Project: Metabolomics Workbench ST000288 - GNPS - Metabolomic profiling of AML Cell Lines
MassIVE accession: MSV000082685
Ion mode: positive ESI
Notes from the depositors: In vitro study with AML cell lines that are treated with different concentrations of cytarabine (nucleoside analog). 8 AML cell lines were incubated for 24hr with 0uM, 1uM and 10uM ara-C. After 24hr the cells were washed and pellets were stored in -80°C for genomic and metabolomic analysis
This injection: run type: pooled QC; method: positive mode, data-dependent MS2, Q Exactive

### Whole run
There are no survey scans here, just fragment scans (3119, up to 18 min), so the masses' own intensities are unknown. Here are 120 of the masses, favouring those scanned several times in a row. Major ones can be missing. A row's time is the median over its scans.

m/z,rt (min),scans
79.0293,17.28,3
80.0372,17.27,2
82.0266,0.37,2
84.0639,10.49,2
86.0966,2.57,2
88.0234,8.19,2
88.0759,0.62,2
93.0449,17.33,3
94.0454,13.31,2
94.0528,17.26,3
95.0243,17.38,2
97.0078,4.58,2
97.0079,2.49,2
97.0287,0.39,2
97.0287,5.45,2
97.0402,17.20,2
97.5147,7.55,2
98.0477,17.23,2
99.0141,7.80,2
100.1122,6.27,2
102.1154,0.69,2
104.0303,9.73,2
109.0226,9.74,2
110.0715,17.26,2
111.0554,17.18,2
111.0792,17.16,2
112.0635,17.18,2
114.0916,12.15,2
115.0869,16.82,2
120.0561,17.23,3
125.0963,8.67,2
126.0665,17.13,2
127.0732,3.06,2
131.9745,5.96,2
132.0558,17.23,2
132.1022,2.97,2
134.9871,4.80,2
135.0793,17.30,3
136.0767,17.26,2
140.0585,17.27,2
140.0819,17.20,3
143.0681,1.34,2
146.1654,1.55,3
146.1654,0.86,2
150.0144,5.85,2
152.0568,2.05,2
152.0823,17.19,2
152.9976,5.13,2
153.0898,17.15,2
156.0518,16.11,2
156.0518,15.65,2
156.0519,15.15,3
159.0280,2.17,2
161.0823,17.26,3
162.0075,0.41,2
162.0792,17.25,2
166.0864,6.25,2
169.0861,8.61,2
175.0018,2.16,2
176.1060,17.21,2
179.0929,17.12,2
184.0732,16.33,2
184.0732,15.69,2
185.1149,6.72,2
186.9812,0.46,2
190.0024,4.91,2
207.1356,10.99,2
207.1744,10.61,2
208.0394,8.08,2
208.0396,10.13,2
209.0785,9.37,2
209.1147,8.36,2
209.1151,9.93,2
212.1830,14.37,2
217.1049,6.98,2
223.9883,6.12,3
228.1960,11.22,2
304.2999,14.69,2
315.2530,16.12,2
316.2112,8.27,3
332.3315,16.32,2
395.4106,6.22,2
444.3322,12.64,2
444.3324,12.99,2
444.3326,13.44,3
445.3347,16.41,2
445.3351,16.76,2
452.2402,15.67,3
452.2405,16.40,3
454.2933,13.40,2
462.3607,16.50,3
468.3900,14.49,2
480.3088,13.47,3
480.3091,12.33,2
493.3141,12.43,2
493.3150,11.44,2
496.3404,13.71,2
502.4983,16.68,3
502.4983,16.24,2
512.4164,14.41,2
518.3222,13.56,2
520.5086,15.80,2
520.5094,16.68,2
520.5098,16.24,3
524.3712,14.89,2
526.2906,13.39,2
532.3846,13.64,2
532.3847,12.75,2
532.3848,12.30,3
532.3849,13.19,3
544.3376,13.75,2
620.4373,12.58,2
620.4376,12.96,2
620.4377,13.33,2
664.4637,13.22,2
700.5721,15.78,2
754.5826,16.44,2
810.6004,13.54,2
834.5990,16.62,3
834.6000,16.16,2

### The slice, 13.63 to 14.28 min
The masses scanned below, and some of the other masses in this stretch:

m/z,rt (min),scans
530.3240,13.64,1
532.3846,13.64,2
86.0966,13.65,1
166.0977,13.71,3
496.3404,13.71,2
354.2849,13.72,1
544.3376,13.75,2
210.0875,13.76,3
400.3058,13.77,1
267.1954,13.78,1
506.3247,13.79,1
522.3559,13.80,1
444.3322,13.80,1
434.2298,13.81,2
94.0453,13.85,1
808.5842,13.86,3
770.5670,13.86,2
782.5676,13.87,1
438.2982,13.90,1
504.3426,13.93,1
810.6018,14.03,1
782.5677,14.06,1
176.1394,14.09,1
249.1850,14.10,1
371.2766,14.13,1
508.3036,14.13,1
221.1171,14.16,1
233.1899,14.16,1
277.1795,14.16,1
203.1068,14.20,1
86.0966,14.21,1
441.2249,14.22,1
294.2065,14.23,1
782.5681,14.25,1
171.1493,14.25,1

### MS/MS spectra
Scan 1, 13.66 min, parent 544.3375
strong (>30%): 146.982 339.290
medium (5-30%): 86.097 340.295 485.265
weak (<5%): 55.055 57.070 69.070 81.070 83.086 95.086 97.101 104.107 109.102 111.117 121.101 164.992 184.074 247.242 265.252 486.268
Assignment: Losses from the precursor: C3H9N to 485.265. Probably LPC 18:1, C26H52NO7P, as [M+Na]+.

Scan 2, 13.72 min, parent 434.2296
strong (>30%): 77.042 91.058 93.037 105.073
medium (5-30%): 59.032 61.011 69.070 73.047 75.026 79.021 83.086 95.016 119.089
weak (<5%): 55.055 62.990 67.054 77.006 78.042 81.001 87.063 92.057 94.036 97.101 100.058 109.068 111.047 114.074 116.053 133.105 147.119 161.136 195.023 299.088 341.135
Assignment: Tentative formulas, best first: C23H36N3OS2+ 0.16. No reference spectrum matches.

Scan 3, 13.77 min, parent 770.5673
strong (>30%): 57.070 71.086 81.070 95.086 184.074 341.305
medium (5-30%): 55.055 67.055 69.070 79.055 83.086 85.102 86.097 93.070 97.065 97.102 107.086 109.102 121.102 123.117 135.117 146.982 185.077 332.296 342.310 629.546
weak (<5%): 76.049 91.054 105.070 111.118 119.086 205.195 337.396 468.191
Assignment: Composition C43H81NO8P+; not identified further. Likely class: Glycerophospholipids.

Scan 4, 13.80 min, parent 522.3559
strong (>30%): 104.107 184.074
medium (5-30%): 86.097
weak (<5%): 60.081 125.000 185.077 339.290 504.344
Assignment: Comes out with scan 1, and together they fit one molecule, C26H52NO7P, as [M+Na]+ there and [M+H]+ here. Fragments are those of a lysophosphatidylcholine. Mass fits LPC 18:1, C26H52NO7P, as [M+H]+.

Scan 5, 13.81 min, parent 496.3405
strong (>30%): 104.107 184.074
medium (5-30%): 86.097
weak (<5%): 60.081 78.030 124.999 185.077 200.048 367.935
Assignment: Level 3: LPC 16:0 | C24H50NO7P | [M+H]+. The spectrum gives chain length, not branching or attachment site.

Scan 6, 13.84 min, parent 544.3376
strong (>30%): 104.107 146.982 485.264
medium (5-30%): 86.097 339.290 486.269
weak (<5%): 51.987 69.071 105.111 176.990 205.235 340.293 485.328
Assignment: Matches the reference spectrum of LPC 18:1: C26H52NO7P, ion [M+Na]+. Double-bond position and branching are not determined.

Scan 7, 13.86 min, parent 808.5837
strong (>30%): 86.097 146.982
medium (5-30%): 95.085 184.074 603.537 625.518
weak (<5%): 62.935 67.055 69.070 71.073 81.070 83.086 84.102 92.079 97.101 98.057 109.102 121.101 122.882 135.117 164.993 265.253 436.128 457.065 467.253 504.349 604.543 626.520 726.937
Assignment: Likely formula C44H84NO8P ([M+Na]+, ion C44H84NNaO8P+).

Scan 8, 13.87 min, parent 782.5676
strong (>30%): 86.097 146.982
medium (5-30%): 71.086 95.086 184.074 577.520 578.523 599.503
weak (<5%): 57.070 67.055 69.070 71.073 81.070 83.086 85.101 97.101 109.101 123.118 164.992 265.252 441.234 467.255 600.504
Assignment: Lipid PC 34:1 (C42H82NO8P, [M+Na]+); chains and positions are not fixed.

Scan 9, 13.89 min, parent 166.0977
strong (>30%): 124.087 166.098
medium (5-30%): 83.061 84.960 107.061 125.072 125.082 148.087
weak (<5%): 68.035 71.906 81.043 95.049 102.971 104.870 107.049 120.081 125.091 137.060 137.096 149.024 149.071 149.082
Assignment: Losses from the precursor: H2O to 148.087, C2H2O to 124.087. Likely formula C8H11N3O ([M+H]+, ion C8H12N3O+).
Candidates for C8H11N3O [M+H]+, with the chance of each: N-(2,5-dimethylpyrimidin-4-yl)acetamide, CC(=O)Nc1nc(C)ncc1C (in silico) 9% | CC(=O)Nc1cnc(C)nc1C (in silico) 4% | CC(=O)Nc1nc(C)cnc1C (in silico) 4% | none of these 83%

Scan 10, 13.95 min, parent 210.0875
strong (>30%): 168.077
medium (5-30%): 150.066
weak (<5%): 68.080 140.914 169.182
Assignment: Losses from the precursor: C2H2O to 168.077, C2H4O2 to 150.066. Likely formula C9H11N3O3 ([M+H]+, ion C9H12N3O3+).

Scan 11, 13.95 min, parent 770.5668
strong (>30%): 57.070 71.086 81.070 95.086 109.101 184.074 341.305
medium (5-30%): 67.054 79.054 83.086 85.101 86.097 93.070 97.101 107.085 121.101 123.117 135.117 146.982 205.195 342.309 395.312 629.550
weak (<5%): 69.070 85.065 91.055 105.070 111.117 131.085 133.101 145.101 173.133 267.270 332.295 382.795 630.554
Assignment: Composition C43H81NO8P+; not identified further. Likely class: Glycerophospholipids.

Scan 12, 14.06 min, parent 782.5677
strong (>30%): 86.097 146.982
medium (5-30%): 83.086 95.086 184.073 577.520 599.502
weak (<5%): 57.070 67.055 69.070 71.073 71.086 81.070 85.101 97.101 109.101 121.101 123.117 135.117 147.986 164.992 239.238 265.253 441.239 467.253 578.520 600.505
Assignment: Lipid PC 34:1 (C42H82NO8P, [M+Na]+); chains and positions are not fixed.

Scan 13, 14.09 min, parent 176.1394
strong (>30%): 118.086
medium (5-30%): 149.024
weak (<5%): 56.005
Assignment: Likely formula C7H17N3O2 ([M+H]+, ion C7H18N3O2+). Likely class: Organonitrogen compounds.

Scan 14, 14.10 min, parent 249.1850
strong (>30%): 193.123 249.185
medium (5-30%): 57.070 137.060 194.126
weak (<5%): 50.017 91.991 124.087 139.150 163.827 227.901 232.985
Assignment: Losses from the precursor: C4H8 to 193.123. Likely 3',5'-Bis(tert-butyl)-4'-hydroxyacetophenone, CC(=O)c1cc(C(C)(C)C)c(O)c(C(C)(C)C)c1 (C16H24O2, [M+H]+).
Candidates for C16H24O2 [M+H]+, with the chance of each: 3',5'-Bis(tert-butyl)-4'-hydroxyacetophenone, CC(=O)c1cc(C(C)(C)C)c(O)c(C(C)(C)C)c1 76% | 1-(3,5-ditert-butyl-2-hydroxyphenyl)ethanone, CC(=O)c1cc(C(C)(C)C)cc(C(C)(C)C)c1O 3% | 7-tert-butyl-2,2,8-trimethyl-3,4-dihydrochromen-6-ol, Cc1c2c(cc(O)c1C(C)(C)C)CCC(C)(C)O2 3% | none of these 18%

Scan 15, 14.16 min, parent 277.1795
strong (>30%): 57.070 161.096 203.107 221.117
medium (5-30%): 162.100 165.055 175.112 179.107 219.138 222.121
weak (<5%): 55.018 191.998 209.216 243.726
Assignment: Losses from the precursor: C4H8 to 221.117. Likely formula C17H24O3 ([M+H]+, ion C17H25O3+).

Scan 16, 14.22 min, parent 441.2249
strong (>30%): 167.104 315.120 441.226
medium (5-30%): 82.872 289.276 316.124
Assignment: Tentative formulas, best first: C24H34NaO6+ 0.23. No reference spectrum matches.

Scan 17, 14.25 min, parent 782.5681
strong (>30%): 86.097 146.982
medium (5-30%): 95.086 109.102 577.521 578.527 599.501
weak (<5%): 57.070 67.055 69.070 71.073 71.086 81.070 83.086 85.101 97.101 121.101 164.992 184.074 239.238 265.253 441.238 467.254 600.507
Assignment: Lipid PC 34:1 (C42H82NO8P, [M+Na]+); chains and positions are not fixed.

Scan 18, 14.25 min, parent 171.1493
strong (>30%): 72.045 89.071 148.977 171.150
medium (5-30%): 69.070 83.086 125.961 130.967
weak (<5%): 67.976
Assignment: Likely formula C9H18N2O ([M+H]+, ion C9H19N2O+).
Candidates for C9H18N2O [M+H]+, with the chance of each: 3-Cyclohexyl-1,1-dimethylurea, CN(C)C(=O)NC1CCCCC1 47% | none of these 53%

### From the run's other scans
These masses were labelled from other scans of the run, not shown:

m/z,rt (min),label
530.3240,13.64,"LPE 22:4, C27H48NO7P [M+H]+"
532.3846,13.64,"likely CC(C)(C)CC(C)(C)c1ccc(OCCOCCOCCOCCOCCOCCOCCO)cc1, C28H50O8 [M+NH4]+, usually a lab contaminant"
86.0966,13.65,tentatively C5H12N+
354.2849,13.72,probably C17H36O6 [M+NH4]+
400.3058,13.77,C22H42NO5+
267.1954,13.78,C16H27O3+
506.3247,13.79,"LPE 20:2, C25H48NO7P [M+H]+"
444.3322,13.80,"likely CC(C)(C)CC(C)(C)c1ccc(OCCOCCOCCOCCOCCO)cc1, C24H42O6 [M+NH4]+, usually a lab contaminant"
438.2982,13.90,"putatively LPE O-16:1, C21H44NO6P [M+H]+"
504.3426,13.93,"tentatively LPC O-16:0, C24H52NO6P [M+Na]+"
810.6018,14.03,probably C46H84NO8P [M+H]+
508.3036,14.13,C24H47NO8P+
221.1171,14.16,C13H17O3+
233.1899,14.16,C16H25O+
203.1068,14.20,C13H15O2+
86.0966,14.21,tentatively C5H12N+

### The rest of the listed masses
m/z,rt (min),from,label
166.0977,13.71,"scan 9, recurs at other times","probably C8H11N3O [M+H]+ (perhaps background, or a peak's tail)"
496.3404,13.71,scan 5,"LPC 16:0, C24H50NO7P [M+H]+"
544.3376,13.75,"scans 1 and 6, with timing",probably [M+Na]+ of the molecule that gives 522.3559 (LPC 18:1)
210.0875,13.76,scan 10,probably C9H11N3O3 [M+H]+
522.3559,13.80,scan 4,"LPC 18:1, C26H52NO7P [M+H]+"
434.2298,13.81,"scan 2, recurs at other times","unknown (perhaps background, or a peak's tail)"
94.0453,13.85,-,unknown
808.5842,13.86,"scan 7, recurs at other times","probably C44H84NO8P [M+Na]+ (perhaps background, or a peak's tail)"
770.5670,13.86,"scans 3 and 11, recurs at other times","C43H81NO8P+ (perhaps background, or a peak's tail)"
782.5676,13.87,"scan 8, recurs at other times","PC 34:1, C42H82NO8P [M+Na]+ (perhaps background, or a peak's tail)"
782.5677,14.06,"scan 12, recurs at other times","PC 34:1, C42H82NO8P [M+Na]+ (perhaps background, or a peak's tail)"
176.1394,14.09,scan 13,probably C7H17N3O2 [M+H]+
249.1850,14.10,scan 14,"likely 3',5'-Bis(tert-butyl)-4'-hydroxyacetophenone, C16H24O2 [M+H]+, usually a lab contaminant"
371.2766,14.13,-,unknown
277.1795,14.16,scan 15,probably C17H24O3 [M+H]+
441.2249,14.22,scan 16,unknown
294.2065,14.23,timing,probably [M+NH4]+ of the molecule that gives 277.1795 (C17H24O3)
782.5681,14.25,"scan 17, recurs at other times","PC 34:1, C42H82NO8P [M+Na]+ (perhaps background, or a peak's tail)"
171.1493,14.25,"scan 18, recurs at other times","probably C9H18N2O [M+H]+ (perhaps background, or a peak's tail)"

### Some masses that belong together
- At 13.80 min, 2 masses probably come from one molecule, LPC 18:1 (C26H52NO7P): 522.3559 [M+H]+ and 544.3376 [M+Na]+.
- At 14.16 min, 2 masses probably come from one molecule, C17H24O3: 277.1795 [M+H]+ and 294.2065 [M+NH4]+.